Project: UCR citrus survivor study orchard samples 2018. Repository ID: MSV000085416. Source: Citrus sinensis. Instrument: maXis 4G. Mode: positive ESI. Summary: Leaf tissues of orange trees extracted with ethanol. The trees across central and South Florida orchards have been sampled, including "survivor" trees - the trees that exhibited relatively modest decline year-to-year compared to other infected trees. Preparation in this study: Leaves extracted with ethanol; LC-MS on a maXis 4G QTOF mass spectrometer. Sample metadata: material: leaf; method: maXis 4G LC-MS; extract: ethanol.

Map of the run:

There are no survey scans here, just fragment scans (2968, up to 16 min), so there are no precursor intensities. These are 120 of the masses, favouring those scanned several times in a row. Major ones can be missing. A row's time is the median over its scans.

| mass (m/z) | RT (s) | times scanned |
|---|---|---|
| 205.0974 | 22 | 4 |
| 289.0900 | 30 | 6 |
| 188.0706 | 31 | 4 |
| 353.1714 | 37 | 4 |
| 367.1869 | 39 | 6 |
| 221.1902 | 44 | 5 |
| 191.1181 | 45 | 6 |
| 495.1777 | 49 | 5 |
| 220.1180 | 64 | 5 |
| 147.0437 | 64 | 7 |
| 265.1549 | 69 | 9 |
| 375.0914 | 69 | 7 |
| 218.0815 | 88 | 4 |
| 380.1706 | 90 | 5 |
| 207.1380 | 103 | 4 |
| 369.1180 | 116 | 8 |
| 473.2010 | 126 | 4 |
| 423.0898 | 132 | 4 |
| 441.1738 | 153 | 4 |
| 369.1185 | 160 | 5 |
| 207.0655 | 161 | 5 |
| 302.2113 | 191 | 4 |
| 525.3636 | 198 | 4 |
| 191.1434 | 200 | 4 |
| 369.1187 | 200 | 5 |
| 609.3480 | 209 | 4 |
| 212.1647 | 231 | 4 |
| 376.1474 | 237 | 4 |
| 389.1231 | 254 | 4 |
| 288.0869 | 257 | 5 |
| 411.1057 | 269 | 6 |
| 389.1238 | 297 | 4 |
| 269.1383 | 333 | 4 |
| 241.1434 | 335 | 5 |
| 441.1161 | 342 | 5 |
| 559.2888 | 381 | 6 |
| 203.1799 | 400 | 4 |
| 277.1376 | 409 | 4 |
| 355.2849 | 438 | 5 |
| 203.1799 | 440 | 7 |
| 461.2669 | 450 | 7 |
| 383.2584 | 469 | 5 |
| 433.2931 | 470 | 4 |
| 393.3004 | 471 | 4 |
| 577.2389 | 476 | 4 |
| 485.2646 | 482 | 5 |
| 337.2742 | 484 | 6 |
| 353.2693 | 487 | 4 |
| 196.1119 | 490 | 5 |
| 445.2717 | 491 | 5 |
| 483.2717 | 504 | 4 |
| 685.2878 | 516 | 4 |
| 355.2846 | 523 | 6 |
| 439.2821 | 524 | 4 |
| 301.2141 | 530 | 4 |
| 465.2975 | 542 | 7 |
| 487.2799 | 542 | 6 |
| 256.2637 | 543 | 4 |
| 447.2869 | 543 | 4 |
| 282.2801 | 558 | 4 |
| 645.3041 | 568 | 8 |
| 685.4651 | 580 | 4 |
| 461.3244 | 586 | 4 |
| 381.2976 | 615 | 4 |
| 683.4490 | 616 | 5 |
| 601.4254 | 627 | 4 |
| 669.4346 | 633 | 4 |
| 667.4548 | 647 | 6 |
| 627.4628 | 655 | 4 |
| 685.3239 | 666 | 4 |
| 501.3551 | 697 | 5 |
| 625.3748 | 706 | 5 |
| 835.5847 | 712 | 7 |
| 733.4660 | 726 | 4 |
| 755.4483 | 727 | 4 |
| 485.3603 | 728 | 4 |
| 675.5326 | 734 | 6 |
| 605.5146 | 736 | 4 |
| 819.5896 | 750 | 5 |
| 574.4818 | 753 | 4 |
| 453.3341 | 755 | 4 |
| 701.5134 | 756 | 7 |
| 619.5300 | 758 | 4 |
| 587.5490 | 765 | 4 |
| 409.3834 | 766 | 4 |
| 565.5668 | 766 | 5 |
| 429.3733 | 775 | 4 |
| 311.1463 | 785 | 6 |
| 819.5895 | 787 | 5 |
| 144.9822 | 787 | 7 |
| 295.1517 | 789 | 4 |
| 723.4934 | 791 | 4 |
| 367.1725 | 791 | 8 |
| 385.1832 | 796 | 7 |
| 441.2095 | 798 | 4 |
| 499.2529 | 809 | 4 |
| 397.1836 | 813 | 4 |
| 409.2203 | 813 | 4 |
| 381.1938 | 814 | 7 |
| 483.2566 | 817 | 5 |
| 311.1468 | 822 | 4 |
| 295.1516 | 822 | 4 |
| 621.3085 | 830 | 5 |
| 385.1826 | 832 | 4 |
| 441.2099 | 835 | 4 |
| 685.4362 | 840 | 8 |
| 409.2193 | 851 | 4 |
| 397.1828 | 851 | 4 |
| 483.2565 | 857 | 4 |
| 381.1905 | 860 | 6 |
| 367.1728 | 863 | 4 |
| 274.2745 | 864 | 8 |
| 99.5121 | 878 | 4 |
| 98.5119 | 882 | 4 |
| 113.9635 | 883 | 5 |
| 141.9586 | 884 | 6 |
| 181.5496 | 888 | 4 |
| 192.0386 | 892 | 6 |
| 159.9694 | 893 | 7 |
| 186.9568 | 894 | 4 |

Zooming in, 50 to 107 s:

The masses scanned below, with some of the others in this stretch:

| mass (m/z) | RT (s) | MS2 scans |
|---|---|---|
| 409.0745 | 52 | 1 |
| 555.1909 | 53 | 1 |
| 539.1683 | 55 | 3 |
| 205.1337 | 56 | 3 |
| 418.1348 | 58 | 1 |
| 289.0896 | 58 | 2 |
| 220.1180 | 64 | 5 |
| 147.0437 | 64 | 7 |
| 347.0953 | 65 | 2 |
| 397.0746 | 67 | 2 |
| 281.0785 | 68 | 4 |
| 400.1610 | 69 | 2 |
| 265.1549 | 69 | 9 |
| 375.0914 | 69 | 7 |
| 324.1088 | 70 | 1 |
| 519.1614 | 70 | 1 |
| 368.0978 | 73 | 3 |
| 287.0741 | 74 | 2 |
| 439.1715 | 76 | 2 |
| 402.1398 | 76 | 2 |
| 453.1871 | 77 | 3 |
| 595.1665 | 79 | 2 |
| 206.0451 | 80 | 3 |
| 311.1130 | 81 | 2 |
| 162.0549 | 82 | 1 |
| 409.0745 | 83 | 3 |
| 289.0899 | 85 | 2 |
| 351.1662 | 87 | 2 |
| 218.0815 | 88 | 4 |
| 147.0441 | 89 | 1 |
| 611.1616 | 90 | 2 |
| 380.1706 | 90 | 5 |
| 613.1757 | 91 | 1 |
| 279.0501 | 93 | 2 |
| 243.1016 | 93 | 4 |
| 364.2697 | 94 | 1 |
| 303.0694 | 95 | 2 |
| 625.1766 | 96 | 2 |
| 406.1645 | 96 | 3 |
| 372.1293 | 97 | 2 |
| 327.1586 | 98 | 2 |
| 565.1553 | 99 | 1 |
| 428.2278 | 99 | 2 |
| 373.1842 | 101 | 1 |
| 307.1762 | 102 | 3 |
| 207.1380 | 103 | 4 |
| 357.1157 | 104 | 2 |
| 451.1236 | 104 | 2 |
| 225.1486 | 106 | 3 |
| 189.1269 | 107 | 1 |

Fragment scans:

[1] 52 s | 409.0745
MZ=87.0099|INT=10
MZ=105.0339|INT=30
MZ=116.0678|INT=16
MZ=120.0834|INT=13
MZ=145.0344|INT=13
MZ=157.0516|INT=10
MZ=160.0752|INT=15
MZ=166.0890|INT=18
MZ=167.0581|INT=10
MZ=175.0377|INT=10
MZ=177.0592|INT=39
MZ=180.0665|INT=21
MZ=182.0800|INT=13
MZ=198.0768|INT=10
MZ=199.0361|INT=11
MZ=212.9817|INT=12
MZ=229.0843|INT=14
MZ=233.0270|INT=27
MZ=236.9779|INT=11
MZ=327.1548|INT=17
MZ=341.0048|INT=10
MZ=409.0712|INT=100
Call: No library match. No formula scored well.

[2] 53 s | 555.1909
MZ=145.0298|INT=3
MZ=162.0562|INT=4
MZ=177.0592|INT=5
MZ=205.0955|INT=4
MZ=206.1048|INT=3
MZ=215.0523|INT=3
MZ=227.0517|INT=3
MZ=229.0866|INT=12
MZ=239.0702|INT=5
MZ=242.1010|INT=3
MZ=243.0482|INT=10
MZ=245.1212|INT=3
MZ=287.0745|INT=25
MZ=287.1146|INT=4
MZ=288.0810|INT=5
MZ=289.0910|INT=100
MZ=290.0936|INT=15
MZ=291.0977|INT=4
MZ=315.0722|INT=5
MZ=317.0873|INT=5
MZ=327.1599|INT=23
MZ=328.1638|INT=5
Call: Ion formula probably C20H36NaO16+. A better scan would help confirm this. Confidence 0.74.
Peak formulas, by exact mass: 287.0745 C10H16NaO8+ | 243.0482 C8H12NaO7+ | 239.0702 C15H11O3+ | 229.0866 C14H13O3+

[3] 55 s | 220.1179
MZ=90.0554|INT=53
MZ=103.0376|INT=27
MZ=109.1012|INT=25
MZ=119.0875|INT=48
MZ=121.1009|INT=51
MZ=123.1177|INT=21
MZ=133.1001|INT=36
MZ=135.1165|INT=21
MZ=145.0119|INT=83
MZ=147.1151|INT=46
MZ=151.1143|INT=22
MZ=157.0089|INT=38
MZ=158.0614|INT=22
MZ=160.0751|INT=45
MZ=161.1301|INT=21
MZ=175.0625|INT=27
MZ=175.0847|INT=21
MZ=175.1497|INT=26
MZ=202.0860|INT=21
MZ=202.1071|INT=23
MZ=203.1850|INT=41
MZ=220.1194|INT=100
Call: Ion formula probably C9H18NO5+. Much of the strong signal is not assigned to this ion.

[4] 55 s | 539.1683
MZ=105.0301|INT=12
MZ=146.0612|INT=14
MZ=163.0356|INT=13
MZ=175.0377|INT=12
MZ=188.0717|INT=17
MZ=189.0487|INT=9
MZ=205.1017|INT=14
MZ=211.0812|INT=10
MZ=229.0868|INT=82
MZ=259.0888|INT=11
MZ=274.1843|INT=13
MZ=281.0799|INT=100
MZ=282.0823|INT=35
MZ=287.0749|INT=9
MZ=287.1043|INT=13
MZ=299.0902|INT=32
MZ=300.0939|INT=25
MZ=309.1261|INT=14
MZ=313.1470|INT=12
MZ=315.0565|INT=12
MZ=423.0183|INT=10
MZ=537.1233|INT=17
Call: Ion formula probably C30H28NaO8+. Confidence 0.86.
Peak formulas, by exact mass: 287.1043 C18H16NaO2+ | 229.0868 C14H13O3+ | 211.0812 C7H15O7+ | 205.1017 C16H13+

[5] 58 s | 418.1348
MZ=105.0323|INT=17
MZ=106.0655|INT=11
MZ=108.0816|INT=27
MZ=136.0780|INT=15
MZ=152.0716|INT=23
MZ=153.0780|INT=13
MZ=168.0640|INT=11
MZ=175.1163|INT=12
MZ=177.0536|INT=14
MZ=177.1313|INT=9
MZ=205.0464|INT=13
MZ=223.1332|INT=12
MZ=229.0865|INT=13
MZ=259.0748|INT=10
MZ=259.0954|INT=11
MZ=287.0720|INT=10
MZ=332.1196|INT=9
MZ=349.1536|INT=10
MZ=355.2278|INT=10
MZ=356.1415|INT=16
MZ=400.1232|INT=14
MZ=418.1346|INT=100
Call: Ion formula probably C17H24NO11+. A better scan would help confirm this.

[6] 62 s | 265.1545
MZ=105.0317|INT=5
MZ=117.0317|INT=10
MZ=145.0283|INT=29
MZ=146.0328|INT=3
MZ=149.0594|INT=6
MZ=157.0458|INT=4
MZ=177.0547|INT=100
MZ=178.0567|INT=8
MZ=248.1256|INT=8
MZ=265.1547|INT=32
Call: [M+H]+ of C14H20N2O3; a weak lead is Feruloylputrescine, COc1cc(C=CC(=O)NCCCCN)ccc1O or something close to it. A better scan would help confirm this. Confidence 0.69.
Peak formulas, by exact mass: 265.1547 C14H21N2O3+ precursor | 177.0547 C10H9O3+ loss of C4H12N2 | 149.0594 C9H9O2+ loss of C5H12N2O | 145.0283 C9H5O2+
Possible structures for C14H20N2O3 [M+H]+ (probability): 0.39 Feruloylputrescine, COc1cc(C=CC(=O)NCCCCN)ccc1O | 0.07 COc1ccc(C=CC(=O)NCCCCN)cc1O | 0.54 none of these

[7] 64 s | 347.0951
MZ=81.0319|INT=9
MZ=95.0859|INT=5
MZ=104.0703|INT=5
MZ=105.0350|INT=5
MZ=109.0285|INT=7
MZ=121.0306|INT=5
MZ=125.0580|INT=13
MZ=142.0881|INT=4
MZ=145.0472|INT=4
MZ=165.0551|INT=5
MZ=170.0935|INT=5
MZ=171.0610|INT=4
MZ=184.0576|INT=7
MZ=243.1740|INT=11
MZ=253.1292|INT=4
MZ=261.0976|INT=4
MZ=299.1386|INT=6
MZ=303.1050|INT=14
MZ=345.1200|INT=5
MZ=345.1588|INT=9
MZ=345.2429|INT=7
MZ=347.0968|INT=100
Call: Ion formula probably C12H20NaO10+.

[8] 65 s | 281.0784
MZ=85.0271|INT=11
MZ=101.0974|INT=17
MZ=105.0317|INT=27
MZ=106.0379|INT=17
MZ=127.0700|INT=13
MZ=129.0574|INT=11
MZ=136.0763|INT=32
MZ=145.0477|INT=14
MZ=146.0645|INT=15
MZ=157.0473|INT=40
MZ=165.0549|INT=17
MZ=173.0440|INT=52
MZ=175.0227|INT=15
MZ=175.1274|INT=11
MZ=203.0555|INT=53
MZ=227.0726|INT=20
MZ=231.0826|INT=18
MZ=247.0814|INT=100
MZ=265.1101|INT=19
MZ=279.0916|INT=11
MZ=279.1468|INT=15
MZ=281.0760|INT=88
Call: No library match. No formula scored well. By mass alone: 136.0763 C8H10NO+.

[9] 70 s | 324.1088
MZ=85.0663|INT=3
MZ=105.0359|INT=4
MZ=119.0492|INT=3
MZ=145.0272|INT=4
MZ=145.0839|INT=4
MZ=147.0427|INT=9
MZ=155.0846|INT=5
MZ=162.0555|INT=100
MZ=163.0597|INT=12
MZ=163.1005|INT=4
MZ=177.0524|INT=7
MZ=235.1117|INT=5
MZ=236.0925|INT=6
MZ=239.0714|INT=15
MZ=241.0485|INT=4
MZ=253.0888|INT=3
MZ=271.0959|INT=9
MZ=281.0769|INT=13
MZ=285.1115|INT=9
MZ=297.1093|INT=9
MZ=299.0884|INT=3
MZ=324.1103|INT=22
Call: Ion C15H18NO7+, likely [M+H]+ of C15H17NO7; structure open. A better scan would help confirm this. Confidence 0.73.
Peak formulas, by exact mass: 324.1103 C15H18NO7+ precursor | 236.0925 C12H14NO4+ loss of C3H4O3 | 162.0555 C9H8NO2+ loss of C6H10O5 | 155.0846 C12H11+ loss of C3H7NO7

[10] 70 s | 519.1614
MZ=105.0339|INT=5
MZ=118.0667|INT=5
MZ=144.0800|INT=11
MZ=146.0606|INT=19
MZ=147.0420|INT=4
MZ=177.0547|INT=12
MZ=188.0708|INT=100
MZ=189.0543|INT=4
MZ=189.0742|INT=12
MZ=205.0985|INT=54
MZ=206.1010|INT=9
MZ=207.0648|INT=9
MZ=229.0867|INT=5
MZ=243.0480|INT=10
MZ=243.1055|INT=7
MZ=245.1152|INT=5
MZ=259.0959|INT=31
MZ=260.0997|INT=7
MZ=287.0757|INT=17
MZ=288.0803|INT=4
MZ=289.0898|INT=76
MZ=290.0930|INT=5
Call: Ion formula probably C24H27N2O11+. Confidence 0.69.
Peak formulas, by exact mass: 287.0757 C12H15O8+ | 259.0959 C15H15O4+ | 229.0867 C14H13O3+ | 207.0648 C11H11O4+ | 189.0543 C11H9O3+ | 188.0708 C11H10NO2+ | 177.0547 C10H9O3+ | 146.0606 C9H8NO+ | 144.0800 C10H10N+ | 105.0339 C7H5O+

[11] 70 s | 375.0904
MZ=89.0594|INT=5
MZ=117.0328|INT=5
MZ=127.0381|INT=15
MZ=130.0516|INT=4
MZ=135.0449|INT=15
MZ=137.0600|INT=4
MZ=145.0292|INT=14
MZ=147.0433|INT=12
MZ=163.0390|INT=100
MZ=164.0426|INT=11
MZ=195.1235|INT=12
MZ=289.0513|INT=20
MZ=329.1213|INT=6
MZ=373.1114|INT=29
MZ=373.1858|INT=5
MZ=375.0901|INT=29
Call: Ion C13H20NaO11+, likely [M+Na]+ of C13H20O11; structure open. A better scan would help confirm this. Confidence 0.83.
Peak formulas, by exact mass: 375.0901 C13H20NaO11+ precursor | 163.0390 C9H7O3+ | 147.0433 C9H7O2+ | 145.0292 C9H5O2+ | 135.0449 C8H7O2+ | 127.0381 C6H7O3+ | 117.0328 C8H5O+ | 89.0594 C4H9O2+
Possible structures for C13H20O11 [M+Na]+ (probability): 0.12 CC(C)(OC1OC(COC(=O)CC(=O)O)C(O)C(O)C1O)C(=O)O (in silico) | 0.88 none of these

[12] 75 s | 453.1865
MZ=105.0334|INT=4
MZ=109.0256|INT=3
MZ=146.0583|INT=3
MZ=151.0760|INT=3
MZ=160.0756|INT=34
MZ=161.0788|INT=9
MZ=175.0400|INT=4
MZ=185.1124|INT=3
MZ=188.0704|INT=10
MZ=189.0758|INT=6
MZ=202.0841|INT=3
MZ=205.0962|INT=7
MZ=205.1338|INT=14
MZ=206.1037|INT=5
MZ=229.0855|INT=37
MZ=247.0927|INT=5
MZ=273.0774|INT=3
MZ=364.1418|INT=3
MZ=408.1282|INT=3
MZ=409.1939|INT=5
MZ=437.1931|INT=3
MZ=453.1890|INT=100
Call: Ion C21H29N2O9+, likely [M+H]+ of C21H28N2O9; structure open. A better scan would help confirm this. Confidence 0.88.
Peak formulas, by exact mass: 453.1890 C21H29N2O9+ precursor | 408.1282 C19H22NO9+ loss of C2H7N | 273.0774 C15H13O5+ loss of C6H16N2O4 | 247.0927 C9H15N2O6+ | 229.0855 C14H13O3+ | 205.1338 C12H17N2O+ | 205.0962 C11H13N2O2+ | 189.0758 C8H13O5+ | 188.0704 C11H10NO2+ | 175.0400 C10H7O3+ | 160.0756 C10H10NO+ | 151.0760 C9H11O2+ | 105.0334 C7H5O+
Possible structures for C21H28N2O9 [M+H]+ (probability): 0.10 CN(C)CCc1c[nH]c2ccc(OC3OC(COC(=O)CC(=O)O)C(O)C(O)C3O)cc12 (in silico) | 0.05 CN(C)CCc1c[nH]c2cccc(OC3OC(COC(=O)CC(=O)O)C(O)C(O)C3O)c12 (in silico) | 0.85 none of these

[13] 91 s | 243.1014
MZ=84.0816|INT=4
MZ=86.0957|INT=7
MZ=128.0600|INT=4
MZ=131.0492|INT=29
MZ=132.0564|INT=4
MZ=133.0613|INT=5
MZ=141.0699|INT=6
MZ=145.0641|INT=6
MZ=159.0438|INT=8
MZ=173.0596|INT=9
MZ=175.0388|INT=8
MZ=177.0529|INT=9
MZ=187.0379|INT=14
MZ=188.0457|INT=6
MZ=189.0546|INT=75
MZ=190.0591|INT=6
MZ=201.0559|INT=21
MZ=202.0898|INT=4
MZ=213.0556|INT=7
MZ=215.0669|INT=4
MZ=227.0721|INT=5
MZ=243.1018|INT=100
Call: Ion formula C15H15O3+; adduct and structure open. Confidence 1.00. Class: Coumarins and derivatives.
Peak formulas, by exact mass: 243.1018 C15H15O3+ precursor | 213.0556 C13H9O3+ loss of C2H6 | 189.0546 C11H9O3+ loss of C4H6 | 175.0388 C10H7O3+ loss of C5H8 | 173.0596 C11H9O2+ loss of C4H6O | 159.0438 C10H7O2+ loss of C5H8O | 145.0641 C10H9O+ loss of C5H6O2 | 141.0699 C11H9+ loss of C4H6O3 | 131.0492 C9H7O+ loss of C6H8O2

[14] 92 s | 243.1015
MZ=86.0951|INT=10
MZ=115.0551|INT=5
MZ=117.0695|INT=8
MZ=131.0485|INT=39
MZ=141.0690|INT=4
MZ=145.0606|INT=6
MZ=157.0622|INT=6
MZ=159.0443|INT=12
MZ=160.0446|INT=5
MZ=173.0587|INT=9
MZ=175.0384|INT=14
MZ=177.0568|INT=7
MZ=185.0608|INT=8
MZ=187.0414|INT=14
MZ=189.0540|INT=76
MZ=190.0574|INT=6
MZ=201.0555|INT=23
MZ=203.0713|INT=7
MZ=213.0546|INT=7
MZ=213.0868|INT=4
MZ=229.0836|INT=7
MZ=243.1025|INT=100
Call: Level 4: C15H15O3+.
Peak formulas, by exact mass: 243.1025 C15H15O3+ precursor | 213.0546 C13H9O3+ loss of C2H6 | 203.0713 C12H11O3+ loss of C3H4 | 201.0555 C12H9O3+ loss of C3H6 | 189.0540 C11H9O3+ loss of C4H6 | 185.0608 C12H9O2+ loss of C3H6O | 175.0384 C10H7O3+ loss of C5H8 | 159.0443 C10H7O2+ loss of C5H8O | 141.0690 C11H9+ loss of C4H6O3 | 131.0485 C9H7O+ loss of C6H8O2 | 117.0695 C9H9+ loss of C6H6O3 | 115.0551 C9H7+ loss of C6H8O3

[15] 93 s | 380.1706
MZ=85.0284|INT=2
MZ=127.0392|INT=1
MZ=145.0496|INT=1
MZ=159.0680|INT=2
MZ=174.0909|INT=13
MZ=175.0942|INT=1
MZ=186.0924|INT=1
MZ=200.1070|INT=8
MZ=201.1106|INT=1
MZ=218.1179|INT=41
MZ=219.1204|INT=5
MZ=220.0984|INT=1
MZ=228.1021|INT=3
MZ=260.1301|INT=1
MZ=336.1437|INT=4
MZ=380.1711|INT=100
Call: Ion C19H26NO7+, likely [M+H]+ of C19H25NO7; structure open. Confidence 0.97.
Peak formulas, by exact mass: 380.1711 C19H26NO7+ precursor | 336.1437 C17H22NO6+ loss of C2H4O | 228.1021 C14H14NO2+ loss of C5H12O5 | 218.1179 C13H16NO2+ loss of C6H10O5 | 200.1070 C13H14NO+ loss of C6H12O6 | 174.0909 C11H12NO+ | 85.0284 C4H5O2+

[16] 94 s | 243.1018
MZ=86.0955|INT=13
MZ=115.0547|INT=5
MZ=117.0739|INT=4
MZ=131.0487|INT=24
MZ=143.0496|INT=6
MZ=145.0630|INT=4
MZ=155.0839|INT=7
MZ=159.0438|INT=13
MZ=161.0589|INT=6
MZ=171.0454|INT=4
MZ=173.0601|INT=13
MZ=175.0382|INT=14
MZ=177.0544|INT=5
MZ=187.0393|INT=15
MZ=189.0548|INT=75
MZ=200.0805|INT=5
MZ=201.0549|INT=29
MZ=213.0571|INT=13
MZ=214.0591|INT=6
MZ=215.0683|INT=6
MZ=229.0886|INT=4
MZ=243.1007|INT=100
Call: The ion is best explained as C15H15O3+.
Peak formulas, by exact mass: 243.1007 C15H15O3+ precursor | 201.0549 C12H9O3+ loss of C3H6 | 189.0548 C11H9O3+ loss of C4H6 | 187.0393 C11H7O3+ loss of C4H8 | 177.0544 C10H9O3+ loss of C5H6 | 175.0382 C10H7O3+ loss of C5H8 | 173.0601 C11H9O2+ loss of C4H6O | 161.0589 C10H9O2+ loss of C5H6O | 159.0438 C10H7O2+ loss of C5H8O | 143.0496 C10H7O+ loss of C5H8O2 | 131.0487 C9H7O+ loss of C6H8O2 | 115.0547 C9H7+ loss of C6H8O3

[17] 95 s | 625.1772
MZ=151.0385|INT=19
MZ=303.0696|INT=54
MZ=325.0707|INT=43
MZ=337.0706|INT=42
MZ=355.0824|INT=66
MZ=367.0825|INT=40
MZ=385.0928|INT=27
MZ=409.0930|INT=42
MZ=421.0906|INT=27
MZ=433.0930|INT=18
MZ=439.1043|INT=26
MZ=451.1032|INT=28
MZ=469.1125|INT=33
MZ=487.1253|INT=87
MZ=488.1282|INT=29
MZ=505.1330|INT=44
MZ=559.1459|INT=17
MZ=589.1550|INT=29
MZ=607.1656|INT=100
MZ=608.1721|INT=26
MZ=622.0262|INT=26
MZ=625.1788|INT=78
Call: Ion formula C28H33O16+; adduct and structure open. Confidence 1.00.
Peak formulas, by exact mass: 625.1788 C28H33O16+ precursor | 608.1721 C28H32O15+• | 607.1656 C28H31O15+ loss of H2O | 589.1550 C28H29O14+ loss of 2 H2O | 559.1459 C27H27O13+ | 505.1330 C24H25O12+ loss of C4H8O4 | 487.1253 C24H23O11+ loss of C4H10O5 | 385.0928 C20H17O8+ | 367.0825 C20H15O7+ | 355.0824 C19H15O7+ | 337.0706 C19H13O6+ | 325.0707 C18H13O6+ | 303.0696 C12H15O9+ | 151.0385 C8H7O3+

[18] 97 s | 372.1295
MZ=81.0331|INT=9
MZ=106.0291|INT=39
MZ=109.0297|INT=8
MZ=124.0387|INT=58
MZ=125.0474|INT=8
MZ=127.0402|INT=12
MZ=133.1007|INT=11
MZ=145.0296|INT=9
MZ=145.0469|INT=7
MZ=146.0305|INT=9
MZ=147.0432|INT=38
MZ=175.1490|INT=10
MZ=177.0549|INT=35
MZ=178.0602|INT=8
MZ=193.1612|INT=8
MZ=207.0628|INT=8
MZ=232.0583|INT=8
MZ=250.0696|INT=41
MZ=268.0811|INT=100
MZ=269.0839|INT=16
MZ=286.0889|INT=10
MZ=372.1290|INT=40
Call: Ion C16H22NO9+, likely [M+H]+ of C16H21NO9; structure open. Confidence 0.94.
Peak formulas, by exact mass: 372.1290 C16H22NO9+ precursor | 268.0811 C12H14NO6+ loss of C4H8O3 | 177.0549 C10H9O3+ loss of C6H13NO6 | 175.1490 C13H19+ loss of C3H3NO9 | 147.0432 C9H7O2+ | 133.1007 C10H13+ | 124.0387 C6H6NO2+ | 106.0291 C6H4NO+ | 81.0331 C5H5O+
Possible structures for C16H21NO9 [M+H]+ (probability): 0.13 CC(C)(OC1OC(COC(=O)c2cccnc2)C(O)C(O)C1O)C(=O)O (in silico) | 0.87 none of these

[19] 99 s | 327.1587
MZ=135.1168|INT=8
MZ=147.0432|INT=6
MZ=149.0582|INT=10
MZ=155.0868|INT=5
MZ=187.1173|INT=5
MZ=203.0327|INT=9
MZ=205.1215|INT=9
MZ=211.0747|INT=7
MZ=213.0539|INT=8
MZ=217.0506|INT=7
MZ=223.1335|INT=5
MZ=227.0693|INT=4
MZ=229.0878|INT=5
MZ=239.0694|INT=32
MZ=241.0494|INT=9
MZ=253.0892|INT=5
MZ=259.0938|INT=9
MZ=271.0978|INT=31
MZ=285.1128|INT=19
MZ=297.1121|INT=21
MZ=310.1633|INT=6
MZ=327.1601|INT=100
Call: Ion C20H23O4+, likely [M+H]+ of C20H22O4; structure open. Confidence 0.93.
Peak formulas, by exact mass: 327.1601 C20H23O4+ precursor | 297.1121 C18H17O4+ loss of C2H6 | 285.1128 C17H17O4+ loss of C3H6 | 271.0978 C16H15O4+ loss of C4H8 | 241.0494 C14H9O4+ loss of C6H14 | 239.0694 C15H11O3+ loss of C5H12O | 227.0693 C14H11O3+ loss of C6H12O | 223.1335 C13H19O3+ loss of C7H4O | 217.0506 C12H9O4+ loss of C8H14 | 213.0539 C13H9O3+ loss of C7H14O | 211.0747 C14H11O2+ loss of C6H12O2 | 205.1215 C13H17O2+ loss of C7H6O2 | 147.0432 C9H7O2+ loss of C11H16O2 | 135.1168 C10H15+ loss of C10H8O4
Possible structures for C20H22O4 [M+H]+ (probability): 0.29 Dentatin, C=CC(C)(C)c1c2c(c(OC)c3ccc(=O)oc13)C=CC(C)(C)O2 | 0.17 C=CC(C)(C)c1c(OC)c2c(c3ccc(=O)oc13)OC(C)(C)C=C2 | 0.54 none of these

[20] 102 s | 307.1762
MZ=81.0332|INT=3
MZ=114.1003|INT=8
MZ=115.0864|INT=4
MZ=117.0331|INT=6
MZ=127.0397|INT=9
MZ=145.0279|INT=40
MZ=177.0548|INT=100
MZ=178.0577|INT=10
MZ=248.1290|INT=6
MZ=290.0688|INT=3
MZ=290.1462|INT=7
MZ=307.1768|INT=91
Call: Level 3: C15H22N4O3 | [M+H]+ | Feruloyl agmatine or isomer | COc1cc(C=CC(=O)NCCCCN=C(N)N)ccc1O.
Peak formulas, by exact mass: 307.1768 C15H23N4O3+ precursor | 248.1290 C14H18NO3+ loss of CH5N3 | 177.0548 C10H9O3+ loss of C5H14N4 | 145.0279 C9H5O2+ loss of C6H18N4O | 117.0331 C8H5O+ loss of C7H18N4O2 | 115.0864 C5H11N2O+ loss of C10H12N2O2

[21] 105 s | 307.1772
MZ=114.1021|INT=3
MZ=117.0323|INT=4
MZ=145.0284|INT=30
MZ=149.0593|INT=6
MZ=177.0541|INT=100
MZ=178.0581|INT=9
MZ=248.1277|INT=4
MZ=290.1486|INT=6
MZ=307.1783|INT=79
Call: C15H22N4O3, [M+H]+: Feruloyl agmatine or an isomer (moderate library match). COc1cc(C=CC(=O)NCCCCN=C(N)N)ccc1O. (Phenylpropanoids and polyketides > Cinnamic acids and derivatives).
Peak formulas, by exact mass: 307.1783 C15H23N4O3+ precursor | 290.1486 C15H20N3O3+ loss of NH3 | 248.1277 C14H18NO3+ loss of CH5N3 | 177.0541 C10H9O3+ loss of C5H14N4 | 149.0593 C9H9O2+ loss of C6H14N4O | 145.0284 C9H5O2+ loss of C6H18N4O | 114.1021 C5H12N3+ loss of C10H11NO3

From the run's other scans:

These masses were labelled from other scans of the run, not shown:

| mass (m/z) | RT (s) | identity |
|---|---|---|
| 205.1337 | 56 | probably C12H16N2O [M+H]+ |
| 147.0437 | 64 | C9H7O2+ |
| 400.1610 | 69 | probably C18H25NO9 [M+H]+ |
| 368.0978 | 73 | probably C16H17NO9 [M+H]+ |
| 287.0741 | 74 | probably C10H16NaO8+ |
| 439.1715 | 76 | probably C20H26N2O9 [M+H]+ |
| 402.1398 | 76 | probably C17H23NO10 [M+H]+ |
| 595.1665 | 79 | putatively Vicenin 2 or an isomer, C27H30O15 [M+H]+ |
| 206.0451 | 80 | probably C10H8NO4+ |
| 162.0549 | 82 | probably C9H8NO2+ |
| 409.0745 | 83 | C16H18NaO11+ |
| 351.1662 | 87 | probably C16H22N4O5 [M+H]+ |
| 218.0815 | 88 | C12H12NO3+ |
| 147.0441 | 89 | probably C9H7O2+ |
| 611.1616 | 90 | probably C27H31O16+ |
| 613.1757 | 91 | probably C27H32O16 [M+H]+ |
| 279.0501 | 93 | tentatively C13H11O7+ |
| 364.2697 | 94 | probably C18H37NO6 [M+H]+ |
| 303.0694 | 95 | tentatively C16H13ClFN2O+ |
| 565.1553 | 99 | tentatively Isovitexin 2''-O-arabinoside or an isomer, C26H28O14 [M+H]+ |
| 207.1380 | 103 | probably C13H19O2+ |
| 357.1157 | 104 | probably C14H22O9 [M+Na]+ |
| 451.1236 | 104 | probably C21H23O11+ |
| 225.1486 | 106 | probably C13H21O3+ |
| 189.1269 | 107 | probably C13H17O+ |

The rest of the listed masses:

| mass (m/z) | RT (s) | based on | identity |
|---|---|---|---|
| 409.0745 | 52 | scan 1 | unknown |
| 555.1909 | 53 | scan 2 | tentatively C20H36NaO16+ |
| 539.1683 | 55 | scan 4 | tentatively C30H28NaO8+ |
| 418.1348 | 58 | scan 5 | tentatively C17H24NO11+ |
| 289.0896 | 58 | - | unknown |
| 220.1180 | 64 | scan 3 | tentatively C9H18NO5+ (the spectrum may be mixed) |
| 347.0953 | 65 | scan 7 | tentatively C12H20NaO10+ |
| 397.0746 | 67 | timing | probably [M+2Na-H]+ of the molecule that gives 375.0914 (C13H20O11) |
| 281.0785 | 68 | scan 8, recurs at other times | unknown (perhaps background, or a peak's tail) |
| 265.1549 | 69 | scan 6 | tentatively Feruloylputrescine or an isomer, C14H20N2O3 [M+H]+ |
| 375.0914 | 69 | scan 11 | probably C13H20O11 [M+Na]+ |
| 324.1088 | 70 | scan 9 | probably C15H17NO7 [M+H]+ |
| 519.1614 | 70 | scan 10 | tentatively C24H27N2O11+ |
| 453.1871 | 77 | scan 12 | probably C21H28N2O9 [M+H]+ |
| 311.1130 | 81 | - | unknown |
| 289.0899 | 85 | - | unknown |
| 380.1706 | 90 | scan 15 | probably C19H25NO7 [M+H]+ |
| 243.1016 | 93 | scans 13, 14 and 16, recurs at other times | C15H15O3+ (perhaps background, or a peak's tail) |
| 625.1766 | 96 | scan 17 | C28H33O16+ |
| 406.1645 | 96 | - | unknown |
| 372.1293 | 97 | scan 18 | probably C16H21NO9 [M+H]+ |
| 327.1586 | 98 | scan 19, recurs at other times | probably C20H22O4 [M+H]+ (perhaps background, or a peak's tail) |
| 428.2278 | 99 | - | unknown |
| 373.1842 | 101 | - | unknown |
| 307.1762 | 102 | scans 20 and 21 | tentatively Feruloyl agmatine or an isomer, C15H22N4O3 [M+H]+ |

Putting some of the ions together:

- At 69 s, 2 masses probably come from one molecule, C13H20O11: 375.0914 [M+Na]+ and 397.0746 [M+2Na-H]+.